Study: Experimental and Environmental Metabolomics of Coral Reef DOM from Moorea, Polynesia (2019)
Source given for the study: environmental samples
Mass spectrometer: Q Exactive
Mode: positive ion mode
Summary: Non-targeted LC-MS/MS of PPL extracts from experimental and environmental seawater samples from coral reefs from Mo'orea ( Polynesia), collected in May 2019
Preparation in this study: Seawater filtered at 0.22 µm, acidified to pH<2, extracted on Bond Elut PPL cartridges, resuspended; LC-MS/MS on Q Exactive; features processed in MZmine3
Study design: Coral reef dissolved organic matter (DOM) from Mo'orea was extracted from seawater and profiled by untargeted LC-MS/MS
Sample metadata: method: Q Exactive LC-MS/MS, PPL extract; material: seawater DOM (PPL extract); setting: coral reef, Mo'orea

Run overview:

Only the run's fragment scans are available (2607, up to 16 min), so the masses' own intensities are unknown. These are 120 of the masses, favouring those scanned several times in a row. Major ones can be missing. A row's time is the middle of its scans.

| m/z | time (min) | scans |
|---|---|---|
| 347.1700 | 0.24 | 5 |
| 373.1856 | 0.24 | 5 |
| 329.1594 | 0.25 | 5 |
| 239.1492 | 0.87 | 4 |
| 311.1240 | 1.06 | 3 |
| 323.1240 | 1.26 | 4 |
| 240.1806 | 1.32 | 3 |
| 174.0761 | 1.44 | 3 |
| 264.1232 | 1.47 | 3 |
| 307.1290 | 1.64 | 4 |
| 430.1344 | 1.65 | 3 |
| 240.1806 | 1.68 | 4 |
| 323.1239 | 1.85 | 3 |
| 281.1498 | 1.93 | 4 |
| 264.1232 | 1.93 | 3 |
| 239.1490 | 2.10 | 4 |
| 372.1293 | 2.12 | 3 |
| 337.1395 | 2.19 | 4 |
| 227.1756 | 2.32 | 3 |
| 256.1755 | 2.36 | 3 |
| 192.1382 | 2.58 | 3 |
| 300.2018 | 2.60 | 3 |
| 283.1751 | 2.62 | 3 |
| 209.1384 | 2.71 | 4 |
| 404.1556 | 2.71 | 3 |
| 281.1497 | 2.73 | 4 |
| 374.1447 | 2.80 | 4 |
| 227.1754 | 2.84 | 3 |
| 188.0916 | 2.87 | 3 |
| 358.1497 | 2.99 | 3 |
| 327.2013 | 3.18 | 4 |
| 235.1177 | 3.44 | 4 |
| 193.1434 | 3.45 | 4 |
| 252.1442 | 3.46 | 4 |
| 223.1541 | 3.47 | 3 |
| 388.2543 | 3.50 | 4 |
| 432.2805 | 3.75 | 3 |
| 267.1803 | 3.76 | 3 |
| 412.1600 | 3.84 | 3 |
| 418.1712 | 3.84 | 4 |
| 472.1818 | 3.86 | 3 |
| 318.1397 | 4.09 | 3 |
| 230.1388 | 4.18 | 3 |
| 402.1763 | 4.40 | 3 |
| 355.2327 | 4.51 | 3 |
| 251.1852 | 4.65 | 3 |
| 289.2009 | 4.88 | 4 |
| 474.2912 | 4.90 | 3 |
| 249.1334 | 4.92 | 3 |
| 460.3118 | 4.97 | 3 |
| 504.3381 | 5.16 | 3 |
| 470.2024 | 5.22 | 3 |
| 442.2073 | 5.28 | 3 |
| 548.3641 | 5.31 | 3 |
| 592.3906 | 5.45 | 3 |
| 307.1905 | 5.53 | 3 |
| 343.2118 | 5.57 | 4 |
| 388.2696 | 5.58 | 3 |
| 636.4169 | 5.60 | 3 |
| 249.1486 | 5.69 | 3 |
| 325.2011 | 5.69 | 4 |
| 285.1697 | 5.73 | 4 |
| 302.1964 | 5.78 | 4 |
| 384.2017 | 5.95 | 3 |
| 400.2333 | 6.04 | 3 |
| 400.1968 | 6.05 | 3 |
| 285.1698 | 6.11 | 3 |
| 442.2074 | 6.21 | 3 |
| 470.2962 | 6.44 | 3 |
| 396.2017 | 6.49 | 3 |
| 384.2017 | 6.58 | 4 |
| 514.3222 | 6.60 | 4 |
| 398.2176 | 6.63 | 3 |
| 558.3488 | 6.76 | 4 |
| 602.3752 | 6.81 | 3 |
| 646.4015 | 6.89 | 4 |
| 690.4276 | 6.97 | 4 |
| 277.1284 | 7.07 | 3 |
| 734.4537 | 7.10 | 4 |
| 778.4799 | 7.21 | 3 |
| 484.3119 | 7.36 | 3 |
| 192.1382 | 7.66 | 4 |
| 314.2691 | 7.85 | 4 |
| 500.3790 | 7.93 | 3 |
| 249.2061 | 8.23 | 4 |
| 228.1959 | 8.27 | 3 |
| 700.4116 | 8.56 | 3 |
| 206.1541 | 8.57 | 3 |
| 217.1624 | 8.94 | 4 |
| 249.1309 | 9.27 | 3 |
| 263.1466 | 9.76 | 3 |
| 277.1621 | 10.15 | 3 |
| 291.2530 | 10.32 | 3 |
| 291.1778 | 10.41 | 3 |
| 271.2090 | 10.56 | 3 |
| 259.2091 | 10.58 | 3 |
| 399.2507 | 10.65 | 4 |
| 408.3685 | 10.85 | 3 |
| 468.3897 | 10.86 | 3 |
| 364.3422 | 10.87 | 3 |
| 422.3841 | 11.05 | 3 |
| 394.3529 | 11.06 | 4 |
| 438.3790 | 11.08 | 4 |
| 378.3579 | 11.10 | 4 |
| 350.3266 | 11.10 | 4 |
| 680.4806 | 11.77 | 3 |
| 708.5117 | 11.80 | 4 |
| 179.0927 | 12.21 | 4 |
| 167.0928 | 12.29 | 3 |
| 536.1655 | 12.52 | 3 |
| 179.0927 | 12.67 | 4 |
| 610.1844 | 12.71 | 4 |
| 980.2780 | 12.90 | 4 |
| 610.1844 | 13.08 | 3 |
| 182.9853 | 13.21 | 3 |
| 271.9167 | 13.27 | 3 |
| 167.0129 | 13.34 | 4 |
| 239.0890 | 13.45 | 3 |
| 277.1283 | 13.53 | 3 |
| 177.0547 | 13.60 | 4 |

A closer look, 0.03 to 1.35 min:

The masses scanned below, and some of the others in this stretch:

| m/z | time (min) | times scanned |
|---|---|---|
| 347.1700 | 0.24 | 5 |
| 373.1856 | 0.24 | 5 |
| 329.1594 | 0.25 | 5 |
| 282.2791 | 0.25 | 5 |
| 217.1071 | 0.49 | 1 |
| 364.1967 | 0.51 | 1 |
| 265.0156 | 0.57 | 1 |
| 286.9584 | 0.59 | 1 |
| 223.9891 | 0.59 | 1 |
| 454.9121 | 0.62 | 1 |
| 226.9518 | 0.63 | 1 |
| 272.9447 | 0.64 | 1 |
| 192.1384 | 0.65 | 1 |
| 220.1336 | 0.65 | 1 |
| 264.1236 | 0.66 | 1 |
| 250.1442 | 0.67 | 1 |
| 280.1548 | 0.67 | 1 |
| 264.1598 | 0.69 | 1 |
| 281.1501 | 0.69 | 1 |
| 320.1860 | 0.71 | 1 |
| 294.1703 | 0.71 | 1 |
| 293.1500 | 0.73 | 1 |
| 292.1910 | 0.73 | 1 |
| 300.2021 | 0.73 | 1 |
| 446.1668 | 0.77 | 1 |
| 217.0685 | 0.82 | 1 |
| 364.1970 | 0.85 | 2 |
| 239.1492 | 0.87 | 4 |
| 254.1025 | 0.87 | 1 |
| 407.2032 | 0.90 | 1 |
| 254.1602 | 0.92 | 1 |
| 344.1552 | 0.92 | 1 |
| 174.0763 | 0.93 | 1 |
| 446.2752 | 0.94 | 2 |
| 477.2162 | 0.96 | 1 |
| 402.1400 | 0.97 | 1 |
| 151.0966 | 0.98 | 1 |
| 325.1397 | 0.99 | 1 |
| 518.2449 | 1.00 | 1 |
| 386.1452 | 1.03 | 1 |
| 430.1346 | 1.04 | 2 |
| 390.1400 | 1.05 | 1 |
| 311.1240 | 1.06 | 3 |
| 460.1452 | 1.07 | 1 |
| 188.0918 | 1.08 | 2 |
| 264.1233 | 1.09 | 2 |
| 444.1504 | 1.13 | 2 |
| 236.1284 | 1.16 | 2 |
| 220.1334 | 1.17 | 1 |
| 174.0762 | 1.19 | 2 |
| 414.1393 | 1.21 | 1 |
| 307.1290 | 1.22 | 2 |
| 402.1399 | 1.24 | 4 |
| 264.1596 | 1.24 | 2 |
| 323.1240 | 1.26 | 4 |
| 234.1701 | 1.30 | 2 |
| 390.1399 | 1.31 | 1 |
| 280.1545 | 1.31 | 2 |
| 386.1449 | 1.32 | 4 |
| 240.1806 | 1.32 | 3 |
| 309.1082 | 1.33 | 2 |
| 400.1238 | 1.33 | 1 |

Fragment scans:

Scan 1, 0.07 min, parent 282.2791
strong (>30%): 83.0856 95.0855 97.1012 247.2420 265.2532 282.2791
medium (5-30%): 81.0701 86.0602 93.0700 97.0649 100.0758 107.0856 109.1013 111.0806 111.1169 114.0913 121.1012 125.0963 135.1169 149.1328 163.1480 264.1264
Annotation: Tentatively the lipid FA 18:1 amide (C18H35NO, [M+H]+). (p = 0.63).
Assigned peaks:
m/z 81.0701 C6H9+
m/z 83.0856 C6H11+
m/z 86.0602 C4H8NO+
m/z 93.0700 C7H9+
m/z 95.0855 C7H11+
m/z 97.0649 C6H9O+
m/z 97.1012 C7H13+
m/z 100.0758 C5H10NO+
m/z 107.0856 C8H11+
m/z 109.1013 C8H13+
m/z 111.0806 C7H11O+
m/z 111.1169 C8H15+
m/z 114.0913 C6H12NO+
m/z 121.1012 C9H13+
m/z 125.0963 C8H13O+
m/z 135.1169 C10H15+
m/z 149.1328 C11H17+
m/z 247.2420 C18H31+ loss of H2O + NH3
m/z 265.2532 C18H33O+ loss of NH3
m/z 282.2791 C18H36NO+ (precursor)

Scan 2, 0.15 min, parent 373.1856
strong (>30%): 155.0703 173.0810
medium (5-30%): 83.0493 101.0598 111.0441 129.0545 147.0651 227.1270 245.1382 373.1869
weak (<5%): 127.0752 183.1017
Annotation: C18H29O8+; most likely C18H28O8 as [M+H]+. No structure assigned. (p = 0.87).
Assigned peaks:
m/z 83.0493 C5H7O+
m/z 101.0598 C5H9O2+
m/z 111.0441 C6H7O2+
m/z 127.0752 C7H11O2+
m/z 129.0545 C6H9O3+
m/z 147.0651 C6H11O4+
m/z 155.0703 C8H11O3+
m/z 173.0810 C8H13O4+
m/z 227.1270 C12H19O4+
m/z 245.1382 C12H21O5+
m/z 373.1869 C18H29O8+ (precursor)
Structure candidates for C18H28O8 [M+H]+, most likely first:
O=C1CCCCC(=O)OCCOC(=O)CCCCC(=O)OCCCCO1 (in silico), p=0.12
O=C1CCCCC(=O)OCCCCOC(=O)CCC(=O)OCCCCO1 (in silico), p=0.03
not listed, p=0.85

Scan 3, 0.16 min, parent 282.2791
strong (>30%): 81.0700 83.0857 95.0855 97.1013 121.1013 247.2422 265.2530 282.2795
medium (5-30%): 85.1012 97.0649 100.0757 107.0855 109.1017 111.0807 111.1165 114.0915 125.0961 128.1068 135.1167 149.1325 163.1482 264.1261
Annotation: Tentatively the lipid FA 18:1 amide (C18H35NO, [M+H]+). (p = 0.63).
Assigned peaks:
m/z 81.0700 C6H9+
m/z 83.0857 C6H11+
m/z 85.1012 C6H13+
m/z 95.0855 C7H11+
m/z 97.0649 C6H9O+
m/z 97.1013 C7H13+
m/z 100.0757 C5H10NO+
m/z 107.0855 C8H11+
m/z 109.1017 C8H13+
m/z 111.0807 C7H11O+
m/z 111.1165 C8H15+
m/z 114.0915 C6H12NO+
m/z 121.1013 C9H13+
m/z 125.0961 C8H13O+
m/z 128.1068 C7H14NO+
m/z 135.1167 C10H15+
m/z 149.1325 C11H17+
m/z 247.2422 C18H31+ loss of H2O + NH3
m/z 265.2530 C18H33O+ loss of NH3
m/z 282.2795 C18H36NO+ (precursor)

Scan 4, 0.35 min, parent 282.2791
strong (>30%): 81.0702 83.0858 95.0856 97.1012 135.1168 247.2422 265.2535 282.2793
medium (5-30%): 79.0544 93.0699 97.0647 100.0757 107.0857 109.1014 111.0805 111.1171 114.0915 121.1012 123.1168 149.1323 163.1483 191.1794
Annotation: Tentatively the lipid FA 18:1 amide (C18H35NO, [M+H]+). (p = 0.63).
Assigned peaks:
m/z 79.0544 C6H7+
m/z 81.0702 C6H9+
m/z 83.0858 C6H11+
m/z 93.0699 C7H9+
m/z 95.0856 C7H11+
m/z 97.0647 C6H9O+
m/z 97.1012 C7H13+
m/z 100.0757 C5H10NO+
m/z 107.0857 C8H11+
m/z 109.1014 C8H13+
m/z 111.0805 C7H11O+
m/z 111.1171 C8H15+
m/z 114.0915 C6H12NO+
m/z 121.1012 C9H13+
m/z 123.1168 C9H15+
m/z 135.1168 C10H15+
m/z 149.1323 C11H17+
m/z 247.2422 C18H31+ loss of H2O + NH3
m/z 265.2535 C18H33O+ loss of NH3
m/z 282.2793 C18H36NO+ (precursor)

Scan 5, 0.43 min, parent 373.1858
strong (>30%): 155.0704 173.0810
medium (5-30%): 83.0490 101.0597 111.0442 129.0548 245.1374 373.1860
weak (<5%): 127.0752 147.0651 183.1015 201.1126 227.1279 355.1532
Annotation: C18H29O8+; most likely C18H28O8 as [M+H]+. No structure assigned. (p = 0.87).
Assigned peaks:
m/z 83.0490 C5H7O+
m/z 101.0597 C5H9O2+
m/z 111.0442 C6H7O2+
m/z 127.0752 C7H11O2+
m/z 129.0548 C6H9O3+
m/z 147.0651 C6H11O4+
m/z 155.0704 C8H11O3+
m/z 173.0810 C8H13O4+
m/z 227.1279 C12H19O4+
m/z 373.1860 C18H29O8+ (precursor)
Structure candidates for C18H28O8 [M+H]+, most likely first:
O=C1CCCCC(=O)OCCOC(=O)CCCCC(=O)OCCCCO1 (in silico), p=0.12
O=C1CCCCC(=O)OCCCCOC(=O)CCC(=O)OCCCCO1 (in silico), p=0.03
not listed, p=0.85

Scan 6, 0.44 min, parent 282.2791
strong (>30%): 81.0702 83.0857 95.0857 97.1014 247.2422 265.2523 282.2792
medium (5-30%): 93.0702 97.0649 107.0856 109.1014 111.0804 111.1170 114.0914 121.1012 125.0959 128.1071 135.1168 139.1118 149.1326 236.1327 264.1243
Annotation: Tentatively the lipid FA 18:1 amide (C18H35NO, [M+H]+). (p = 0.63).
Assigned peaks:
m/z 81.0702 C6H9+
m/z 83.0857 C6H11+
m/z 93.0702 C7H9+
m/z 95.0857 C7H11+
m/z 97.0649 C6H9O+
m/z 97.1014 C7H13+
m/z 107.0856 C8H11+
m/z 109.1014 C8H13+
m/z 111.0804 C7H11O+
m/z 111.1170 C8H15+
m/z 114.0914 C6H12NO+
m/z 121.1012 C9H13+
m/z 125.0959 C8H13O+
m/z 128.1071 C7H14NO+
m/z 135.1168 C10H15+
m/z 139.1118 C9H15O+
m/z 149.1326 C11H17+
m/z 247.2422 C18H31+ loss of H2O + NH3
m/z 265.2523 C18H33O+ loss of NH3
m/z 282.2792 C18H36NO+ (precursor)

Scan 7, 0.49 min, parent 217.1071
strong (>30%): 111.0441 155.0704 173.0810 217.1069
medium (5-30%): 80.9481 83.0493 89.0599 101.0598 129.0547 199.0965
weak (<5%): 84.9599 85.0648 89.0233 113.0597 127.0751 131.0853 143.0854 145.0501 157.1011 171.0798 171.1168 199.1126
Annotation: Tentatively Lactone G (AA-DEG), O=C1CCCCC(=O)OCCOCCO1 or a related isomer (C10H16O5, [M+H]+). (p = 0.61).
Assigned peaks:
m/z 83.0493 C5H7O+
m/z 85.0648 C5H9O+
m/z 89.0599 C4H9O2+
m/z 101.0598 C5H9O2+
m/z 111.0441 C6H7O2+
m/z 127.0751 C7H11O2+ loss of C3H6O3
m/z 129.0547 C6H9O3+ loss of C4H8O2
m/z 155.0704 C8H11O3+ loss of C2H6O2
m/z 173.0810 C8H13O4+ loss of C2H4O
m/z 199.0965 C10H15O4+ loss of H2O
m/z 217.1069 C10H17O5+ (precursor)
Structure candidates for C10H16O5 [M+H]+, most likely first:
Lactone G (AA-DEG), O=C1CCCCC(=O)OCCOCCO1, p=0.44
not listed, p=0.56

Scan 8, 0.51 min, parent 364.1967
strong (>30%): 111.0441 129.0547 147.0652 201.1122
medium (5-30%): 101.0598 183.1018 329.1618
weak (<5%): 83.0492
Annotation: Tentatively 6-[4-(5-carboxypentanoyloxy)butoxy]-6-oxohexanoic acid, O=C(O)CCCCC(=O)OCCCCOC(=O)CCCCC(=O)O or a related isomer (C16H26O8, [M+NH4]+). (p = 0.51). Likely class: Carboxylic acids and derivatives.
Assigned peaks:
m/z 101.0598 C5H9O2+
m/z 111.0441 C6H7O2+
m/z 129.0547 C6H9O3+
m/z 147.0652 C6H11O4+
m/z 183.1018 C10H15O3+
m/z 201.1122 C10H17O4+
Structure candidates for C16H26O8 [M+NH4]+, most likely first:
6-[4-(5-carboxypentanoyloxy)butoxy]-6-oxohexanoic acid, O=C(O)CCCCC(=O)OCCCCOC(=O)CCCCC(=O)O, p=0.41
6-[3-(5-carboxypentanoyloxy)butoxy]-6-oxohexanoic acid, CC(CCOC(=O)CCCCC(=O)O)OC(=O)CCCCC(=O)O, p=0.15
not listed, p=0.44

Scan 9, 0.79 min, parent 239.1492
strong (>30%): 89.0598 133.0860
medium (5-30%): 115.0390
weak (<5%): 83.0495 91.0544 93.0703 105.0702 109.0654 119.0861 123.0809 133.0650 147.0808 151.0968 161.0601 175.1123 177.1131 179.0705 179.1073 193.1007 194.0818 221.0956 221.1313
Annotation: [M+H]+ of C10H22O6, probably pentaethylene glycol, OCCOCCOCCOCCOCCO. (p = 0.81). Likely class: Organooxygen compounds.
Assigned peaks:
m/z 89.0598 C4H9O2+
m/z 115.0390 C5H7O3+
m/z 133.0860 C6H13O3+
Structure candidates for C10H22O6 [M+H]+, most likely first:
pentaethylene glycol, OCCOCCOCCOCCOCCO, p=0.81
not listed, p=0.19

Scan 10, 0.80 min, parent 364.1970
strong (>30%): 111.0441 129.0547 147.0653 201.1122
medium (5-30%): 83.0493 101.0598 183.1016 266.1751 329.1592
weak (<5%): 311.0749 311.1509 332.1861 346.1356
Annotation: Tentatively 6-[4-(5-carboxypentanoyloxy)butoxy]-6-oxohexanoic acid, O=C(O)CCCCC(=O)OCCCCOC(=O)CCCCC(=O)O or a related isomer (C16H26O8, [M+NH4]+). (p = 0.51). Likely class: Carboxylic acids and derivatives.
Assigned peaks:
m/z 83.0493 C5H7O+
m/z 101.0598 C5H9O2+
m/z 111.0441 C6H7O2+
m/z 129.0547 C6H9O3+
m/z 147.0653 C6H11O4+
m/z 183.1016 C10H15O3+
m/z 201.1122 C10H17O4+
m/z 266.1751 C15H24NO3+
m/z 329.1592 C16H25O7+ loss of H2O + NH3
Structure candidates for C16H26O8 [M+NH4]+, most likely first:
6-[4-(5-carboxypentanoyloxy)butoxy]-6-oxohexanoic acid, O=C(O)CCCCC(=O)OCCCCOC(=O)CCCCC(=O)O, p=0.41
6-[3-(5-carboxypentanoyloxy)butoxy]-6-oxohexanoic acid, CC(CCOC(=O)CCCCC(=O)O)OC(=O)CCCCC(=O)O, p=0.15
not listed, p=0.44

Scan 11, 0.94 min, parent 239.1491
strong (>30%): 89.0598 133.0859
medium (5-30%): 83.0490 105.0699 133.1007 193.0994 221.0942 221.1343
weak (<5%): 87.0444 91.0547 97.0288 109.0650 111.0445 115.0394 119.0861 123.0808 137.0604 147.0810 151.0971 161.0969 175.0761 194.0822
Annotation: Ranked ion formulas (unconfirmed): C10H23O6+, score 0.67. If right, neutral C10H22O6, [M+H]+. If C10H23O6+: assigned product ions: 151.0971 C6H15O4+, 137.0604 C8H9O2+, 133.0859 C6H13O3+, 123.0808 C8H11O+, 119.0861 C9H11+, 115.0394 C5H7O3+, 111.0445 C6H7O2+, 105.0699 C8H9+, 89.0598 C4H9O2+, 83.0490 C5H7O+.

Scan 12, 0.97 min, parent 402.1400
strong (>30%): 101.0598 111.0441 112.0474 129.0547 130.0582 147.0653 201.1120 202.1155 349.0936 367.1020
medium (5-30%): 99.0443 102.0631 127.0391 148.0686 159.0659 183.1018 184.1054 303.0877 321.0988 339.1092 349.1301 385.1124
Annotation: C17H24NO10+; most likely C17H20O10 as [M+NH4]+. No structure assigned. (p = 0.89).
Assigned peaks:
m/z 99.0443 C5H7O2+
m/z 101.0598 C5H9O2+
m/z 111.0441 C6H7O2+
m/z 127.0391 C6H7O3+
m/z 129.0547 C6H9O3+
m/z 147.0653 C6H11O4+
m/z 159.0659 C7H11O4+
m/z 183.1018 C10H15O3+
m/z 201.1120 C10H17O4+
m/z 303.0877 C16H15O6+
m/z 367.1020 C17H19O9+ loss of H2O + NH3
m/z 385.1124 C17H21O10+ loss of NH3

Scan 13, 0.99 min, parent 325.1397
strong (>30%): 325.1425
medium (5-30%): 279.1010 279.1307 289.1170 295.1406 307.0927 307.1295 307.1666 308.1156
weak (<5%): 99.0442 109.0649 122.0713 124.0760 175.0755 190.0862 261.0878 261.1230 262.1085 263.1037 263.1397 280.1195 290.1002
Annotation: Precursor loses H2O to 307.1295, CH2O2 + H2O to 261.1230. Low-mass fragments fit 124.0760 C7H10NO+, 122.0713 C6H8N3+, 109.0649 C7H9O+, 99.0442 C5H7O2+.

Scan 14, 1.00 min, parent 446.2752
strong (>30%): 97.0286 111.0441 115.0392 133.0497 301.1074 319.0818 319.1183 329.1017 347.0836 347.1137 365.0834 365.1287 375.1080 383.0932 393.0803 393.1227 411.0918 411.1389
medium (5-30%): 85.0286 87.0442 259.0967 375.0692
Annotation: Ion formula probably C22H40NO8+. A better scan would help confirm this. Some main peaks are unassigned, so the spectrum may be mixed.

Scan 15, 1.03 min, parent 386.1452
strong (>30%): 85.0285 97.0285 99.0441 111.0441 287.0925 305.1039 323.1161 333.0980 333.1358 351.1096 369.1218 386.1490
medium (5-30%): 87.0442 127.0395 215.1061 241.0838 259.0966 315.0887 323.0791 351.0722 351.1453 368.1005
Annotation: Composition C17H24NO9+; not identified further. A better scan would help confirm this.

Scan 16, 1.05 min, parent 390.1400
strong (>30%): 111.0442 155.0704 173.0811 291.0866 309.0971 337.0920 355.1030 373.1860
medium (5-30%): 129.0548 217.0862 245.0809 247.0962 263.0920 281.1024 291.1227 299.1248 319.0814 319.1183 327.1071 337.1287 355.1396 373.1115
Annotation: C16H24NO10+; most likely C16H20O10 as [M+NH4]+. No structure assigned. (p = 0.90).
Assigned peaks:
m/z 111.0442 C6H7O2+
m/z 129.0548 C6H9O3+
m/z 155.0704 C8H11O3+
m/z 173.0811 C8H13O4+
m/z 217.0862 C13H13O3+
m/z 245.0809 C14H13O4+
m/z 247.0962 C14H15O4+
m/z 263.0920 C14H15O5+
m/z 281.1024 C14H17O6+
m/z 291.0866 C15H15O6+
m/z 309.0971 C15H17O7+
m/z 319.0814 C16H15O7+
m/z 327.1071 C15H19O8+ loss of CH5NO2
m/z 337.0920 C16H17O8+ loss of 2 H2O + NH3
m/z 355.1030 C16H19O9+ loss of H2O + NH3

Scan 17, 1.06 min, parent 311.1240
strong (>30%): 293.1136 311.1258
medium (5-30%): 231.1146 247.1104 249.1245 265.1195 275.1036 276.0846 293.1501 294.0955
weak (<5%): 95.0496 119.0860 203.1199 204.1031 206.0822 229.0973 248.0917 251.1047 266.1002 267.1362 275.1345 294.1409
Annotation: Composition C14H19N2O6+; not identified further. A better scan would help confirm this. (p = 0.98).
Assigned peaks:
m/z 95.0496 C6H7O+
m/z 119.0860 C9H11+
m/z 206.0822 C11H12NO3+
m/z 229.0973 C13H13N2O2+
m/z 248.0917 C13H14NO4+ loss of CH5NO2
m/z 249.1245 C13H17N2O3+ loss of CH2O3
m/z 265.1195 C13H17N2O4+ loss of CH2O2
m/z 275.1036 C14H15N2O4+ loss of 2 H2O
m/z 293.1136 C14H17N2O5+ loss of H2O
m/z 311.1258 C14H19N2O6+ (precursor)

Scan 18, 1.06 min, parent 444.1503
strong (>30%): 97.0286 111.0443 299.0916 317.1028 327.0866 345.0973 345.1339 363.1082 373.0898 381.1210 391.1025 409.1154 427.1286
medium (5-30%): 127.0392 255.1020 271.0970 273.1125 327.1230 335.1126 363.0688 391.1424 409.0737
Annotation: C19H26NO11+; most likely C19H22O11 as [M+NH4]+. No structure assigned. (p = 0.98).
Assigned peaks:
m/z 97.0286 C5H5O2+
m/z 111.0443 C6H7O2+
m/z 127.0392 C6H7O3+
m/z 255.1020 C16H15O3+
m/z 271.0970 C16H15O4+
m/z 273.1125 C16H17O4+
m/z 299.0916 C17H15O5+
m/z 317.1028 C17H17O6+
m/z 327.0866 C18H15O6+
m/z 335.1126 C17H19O7+
m/z 345.0973 C18H17O7+
m/z 363.1082 C18H19O8+
m/z 391.1025 C19H19O9+ loss of 2 H2O + NH3

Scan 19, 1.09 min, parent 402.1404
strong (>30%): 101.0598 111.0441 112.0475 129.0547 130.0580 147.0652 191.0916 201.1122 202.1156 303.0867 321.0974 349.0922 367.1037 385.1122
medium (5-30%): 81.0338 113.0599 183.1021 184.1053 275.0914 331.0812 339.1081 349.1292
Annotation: C17H24NO10+; most likely C17H20O10 as [M+NH4]+. No structure assigned. (p = 0.89).
Assigned peaks:
m/z 81.0338 C5H5O+
m/z 101.0598 C5H9O2+
m/z 111.0441 C6H7O2+
m/z 113.0599 C6H9O2+
m/z 129.0547 C6H9O3+
m/z 147.0652 C6H11O4+
m/z 183.1021 C10H15O3+
m/z 191.0916 C8H15O5+
m/z 201.1122 C10H17O4+
m/z 275.0914 C15H15O5+
m/z 303.0867 C16H15O6+
m/z 321.0974 C16H17O7+
m/z 331.0812 C17H15O7+
m/z 339.1081 C16H19O8+ loss of CH5NO2
m/z 349.0922 C17H17O8+ loss of 2 H2O + NH3
m/z 367.1037 C17H19O9+ loss of H2O + NH3
m/z 385.1122 C17H21O10+ loss of NH3

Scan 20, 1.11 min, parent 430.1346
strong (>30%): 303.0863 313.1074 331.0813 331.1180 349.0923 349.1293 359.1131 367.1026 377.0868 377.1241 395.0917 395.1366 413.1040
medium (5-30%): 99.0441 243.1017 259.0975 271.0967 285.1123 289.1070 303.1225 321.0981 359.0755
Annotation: C18H24NO11+; most likely C18H20O11 as [M+NH4]+. No structure assigned. (p = 0.94).
Assigned peaks:
m/z 99.0441 C5H7O2+
m/z 243.1017 C15H15O3+
m/z 259.0975 C15H15O4+
m/z 271.0967 C16H15O4+
m/z 285.1123 C17H17O4+
m/z 289.1070 C16H17O5+
m/z 303.0863 C16H15O6+
m/z 303.1225 C17H19O5+
m/z 321.0981 C16H17O7+
m/z 331.0813 C17H15O7+
m/z 349.0923 C17H17O8+
m/z 359.0755 C18H15O8+
m/z 367.1026 C17H19O9+ loss of CH5NO2
m/z 377.0868 C18H17O9+ loss of 2 H2O + NH3

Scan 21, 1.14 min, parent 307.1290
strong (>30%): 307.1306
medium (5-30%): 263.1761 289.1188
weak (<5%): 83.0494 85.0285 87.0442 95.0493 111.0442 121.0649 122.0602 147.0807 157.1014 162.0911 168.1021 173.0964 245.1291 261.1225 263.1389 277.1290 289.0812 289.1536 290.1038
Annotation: Ion formula probably C15H19N2O5+. (p = 0.81).
Assigned peaks:
m/z 83.0494 C5H7O+
m/z 85.0285 C4H5O2+
m/z 87.0442 C4H7O2+
m/z 95.0493 C6H7O+
m/z 111.0442 C6H7O2+
m/z 121.0649 C8H9O+
m/z 122.0602 C7H8NO+
m/z 147.0807 C10H11O+
m/z 157.1014 C12H13+
m/z 162.0911 C10H12NO+
m/z 168.1021 C9H14NO2+
m/z 173.0964 C12H13O+
m/z 245.1291 C14H17N2O2+ loss of CH2O3
m/z 261.1225 C14H17N2O3+ loss of CH2O2
m/z 263.1389 C14H19N2O3+ loss of CO2
m/z 289.1188 C15H17N2O4+ loss of H2O
m/z 307.1306 C15H19N2O5+ (precursor)

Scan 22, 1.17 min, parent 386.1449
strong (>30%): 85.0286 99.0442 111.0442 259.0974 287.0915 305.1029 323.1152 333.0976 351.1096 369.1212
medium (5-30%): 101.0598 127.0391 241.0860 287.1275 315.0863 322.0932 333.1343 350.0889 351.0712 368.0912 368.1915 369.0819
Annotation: C17H24NO9+; most likely C17H20O9 as [M+NH4]+. No structure assigned. (p = 0.95).
Assigned peaks:
m/z 85.0286 C4H5O2+
m/z 99.0442 C5H7O2+
m/z 101.0598 C5H9O2+
m/z 111.0442 C6H7O2+
m/z 127.0391 C6H7O3+
m/z 241.0860 C15H13O3+
m/z 259.0974 C15H15O4+
m/z 287.0915 C16H15O5+
m/z 305.1029 C16H17O6+
m/z 315.0863 C17H15O6+
m/z 322.0932 C15H16NO7+
m/z 333.0976 C17H17O7+ loss of 2 H2O + NH3

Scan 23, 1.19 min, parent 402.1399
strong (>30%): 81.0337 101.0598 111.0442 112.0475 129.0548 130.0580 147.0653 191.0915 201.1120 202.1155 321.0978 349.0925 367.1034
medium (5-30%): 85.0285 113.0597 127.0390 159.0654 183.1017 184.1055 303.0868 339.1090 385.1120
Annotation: C17H24NO10+; most likely C17H20O10 as [M+NH4]+. No structure assigned. (p = 0.88).
Assigned peaks:
m/z 81.0337 C5H5O+
m/z 85.0285 C4H5O2+
m/z 101.0598 C5H9O2+
m/z 111.0442 C6H7O2+
m/z 113.0597 C6H9O2+
m/z 127.0390 C6H7O3+
m/z 129.0548 C6H9O3+
m/z 147.0653 C6H11O4+
m/z 159.0654 C7H11O4+
m/z 183.1017 C10H15O3+
m/z 191.0915 C8H15O5+
m/z 201.1120 C10H17O4+
m/z 303.0868 C16H15O6+
m/z 321.0978 C16H17O7+
m/z 339.1090 C16H19O8+ loss of CH5NO2
m/z 349.0925 C17H17O8+ loss of 2 H2O + NH3
m/z 367.1034 C17H19O9+ loss of H2O + NH3
m/z 385.1120 C17H21O10+ loss of NH3

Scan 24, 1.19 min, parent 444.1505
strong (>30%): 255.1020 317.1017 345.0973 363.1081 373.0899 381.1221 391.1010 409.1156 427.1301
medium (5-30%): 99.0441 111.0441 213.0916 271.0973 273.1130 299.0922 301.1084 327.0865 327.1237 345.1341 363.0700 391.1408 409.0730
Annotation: C19H26NO11+; most likely C19H22O11 as [M+NH4]+. No structure assigned. (p = 0.96).
Assigned peaks:
m/z 99.0441 C5H7O2+
m/z 111.0441 C6H7O2+
m/z 213.0916 C14H13O2+
m/z 255.1020 C16H15O3+
m/z 271.0973 C16H15O4+
m/z 273.1130 C16H17O4+
m/z 299.0922 C17H15O5+
m/z 301.1084 C17H17O5+
m/z 317.1017 C17H17O6+
m/z 327.0865 C18H15O6+
m/z 345.0973 C18H17O7+
m/z 363.0700 C17H15O9+
m/z 363.1081 C18H19O8+
m/z 391.1010 C19H19O9+ loss of 2 H2O + NH3

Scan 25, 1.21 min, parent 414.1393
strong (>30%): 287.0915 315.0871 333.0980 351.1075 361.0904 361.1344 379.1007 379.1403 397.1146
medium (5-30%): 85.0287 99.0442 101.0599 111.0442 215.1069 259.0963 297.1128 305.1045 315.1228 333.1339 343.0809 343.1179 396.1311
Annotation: C18H24NO10+; most likely C18H20O10 as [M+NH4]+. No structure assigned. (p = 0.88).
Assigned peaks:
m/z 85.0287 C4H5O2+
m/z 99.0442 C5H7O2+
m/z 101.0599 C5H9O2+
m/z 111.0442 C6H7O2+
m/z 215.1069 C14H15O2+
m/z 259.0963 C15H15O4+
m/z 287.0915 C16H15O5+
m/z 315.0871 C17H15O6+
m/z 333.0980 C17H17O7+
m/z 343.0809 C18H15O7+
m/z 351.1075 C17H19O8+ loss of CH5NO2
m/z 397.1146 C18H21O10+ loss of NH3

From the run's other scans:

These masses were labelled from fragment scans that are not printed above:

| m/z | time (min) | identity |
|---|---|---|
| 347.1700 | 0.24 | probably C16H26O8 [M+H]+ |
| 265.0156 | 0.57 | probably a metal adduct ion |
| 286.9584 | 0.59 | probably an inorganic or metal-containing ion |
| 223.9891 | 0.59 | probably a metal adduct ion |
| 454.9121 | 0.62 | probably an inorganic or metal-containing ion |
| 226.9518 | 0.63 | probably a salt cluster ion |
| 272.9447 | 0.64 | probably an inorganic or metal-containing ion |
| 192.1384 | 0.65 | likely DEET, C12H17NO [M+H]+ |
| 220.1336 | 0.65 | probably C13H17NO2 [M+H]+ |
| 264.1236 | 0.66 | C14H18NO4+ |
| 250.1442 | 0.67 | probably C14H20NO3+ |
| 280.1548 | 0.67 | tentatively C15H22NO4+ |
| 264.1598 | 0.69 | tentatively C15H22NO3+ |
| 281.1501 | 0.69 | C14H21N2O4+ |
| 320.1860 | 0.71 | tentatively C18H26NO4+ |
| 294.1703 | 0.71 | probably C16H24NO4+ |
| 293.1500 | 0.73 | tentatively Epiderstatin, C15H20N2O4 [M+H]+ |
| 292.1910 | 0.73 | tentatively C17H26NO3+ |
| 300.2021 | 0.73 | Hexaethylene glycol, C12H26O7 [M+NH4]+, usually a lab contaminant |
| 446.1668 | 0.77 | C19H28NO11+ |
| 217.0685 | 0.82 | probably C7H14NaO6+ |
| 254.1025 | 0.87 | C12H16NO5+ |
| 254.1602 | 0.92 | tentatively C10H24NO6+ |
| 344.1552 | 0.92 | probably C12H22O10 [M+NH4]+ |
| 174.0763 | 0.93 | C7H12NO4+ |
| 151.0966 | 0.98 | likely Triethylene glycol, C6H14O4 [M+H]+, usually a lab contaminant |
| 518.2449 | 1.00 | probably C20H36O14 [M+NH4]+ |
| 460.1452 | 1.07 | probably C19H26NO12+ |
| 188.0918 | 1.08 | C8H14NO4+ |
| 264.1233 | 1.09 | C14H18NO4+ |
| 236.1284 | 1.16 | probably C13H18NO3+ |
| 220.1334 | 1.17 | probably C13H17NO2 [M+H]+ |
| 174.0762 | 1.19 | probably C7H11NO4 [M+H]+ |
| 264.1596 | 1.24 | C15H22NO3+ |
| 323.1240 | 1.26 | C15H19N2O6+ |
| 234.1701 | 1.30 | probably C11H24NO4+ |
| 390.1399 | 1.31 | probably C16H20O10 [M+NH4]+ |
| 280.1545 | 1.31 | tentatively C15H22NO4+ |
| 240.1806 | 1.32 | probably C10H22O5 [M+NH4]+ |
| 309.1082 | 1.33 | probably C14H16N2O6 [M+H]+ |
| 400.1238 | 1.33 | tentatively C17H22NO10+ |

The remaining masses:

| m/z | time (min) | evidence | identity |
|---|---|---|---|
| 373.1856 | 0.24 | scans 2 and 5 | probably C18H28O8 [M+H]+ |
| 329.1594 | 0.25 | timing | probably [M+H-H2O]+ of the molecule that gives 347.1700 (C16H26O8) |
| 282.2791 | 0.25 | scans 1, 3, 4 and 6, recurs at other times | tentatively FA 18:1 amide, C18H35NO [M+H]+, usually a lab contaminant (perhaps background, or a peak's tail) |
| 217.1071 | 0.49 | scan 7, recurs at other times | tentatively Lactone G (AA-DEG) or an isomer, C10H16O5 [M+H]+, usually a lab contaminant (perhaps background, or a peak's tail) |
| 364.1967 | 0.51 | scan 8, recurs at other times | tentatively 6-[4-(5-carboxypentanoyloxy)butoxy]-6-oxohexanoic acid or an isomer, C16H26O8 [M+NH4]+, usually a lab contaminant (perhaps background, or a peak's tail) |
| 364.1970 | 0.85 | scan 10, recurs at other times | tentatively 6-[4-(5-carboxypentanoyloxy)butoxy]-6-oxohexanoic acid or an isomer, C16H26O8 [M+NH4]+, usually a lab contaminant (perhaps background, or a peak's tail) |
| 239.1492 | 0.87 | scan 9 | likely pentaethylene glycol, C10H22O6 [M+H]+, usually a lab contaminant |
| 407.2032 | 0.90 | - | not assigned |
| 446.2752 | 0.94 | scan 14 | tentatively C22H40NO8+ (the spectrum may be mixed) |
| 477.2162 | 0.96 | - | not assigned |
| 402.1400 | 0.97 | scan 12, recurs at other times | probably C17H20O10 [M+NH4]+ (perhaps background, or a peak's tail) |
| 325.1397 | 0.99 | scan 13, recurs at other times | not assigned (perhaps background, or a peak's tail) |
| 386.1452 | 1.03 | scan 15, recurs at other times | probably C17H24NO9+ (perhaps background, or a peak's tail) |
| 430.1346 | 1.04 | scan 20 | probably C18H20O11 [M+NH4]+ |
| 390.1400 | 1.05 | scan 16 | probably C16H20O10 [M+NH4]+ |
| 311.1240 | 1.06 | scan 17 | probably C14H19N2O6+ |
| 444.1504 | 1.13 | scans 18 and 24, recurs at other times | probably C19H22O11 [M+NH4]+ (perhaps background, or a peak's tail) |
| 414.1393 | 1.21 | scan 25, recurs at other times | probably C18H20O10 [M+NH4]+ (perhaps background, or a peak's tail) |
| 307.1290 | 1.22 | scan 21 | tentatively C15H19N2O5+ |
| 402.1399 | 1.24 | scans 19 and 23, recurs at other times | probably C17H20O10 [M+NH4]+ (perhaps background, or a peak's tail) |
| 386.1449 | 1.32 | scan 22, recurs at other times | probably C17H20O9 [M+NH4]+ (perhaps background, or a peak's tail) |

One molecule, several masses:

- At 0.24 min, 2 masses probably come from one molecule, C16H26O8: 347.1700 [M+H]+ and 329.1594 [M+H-H2O]+.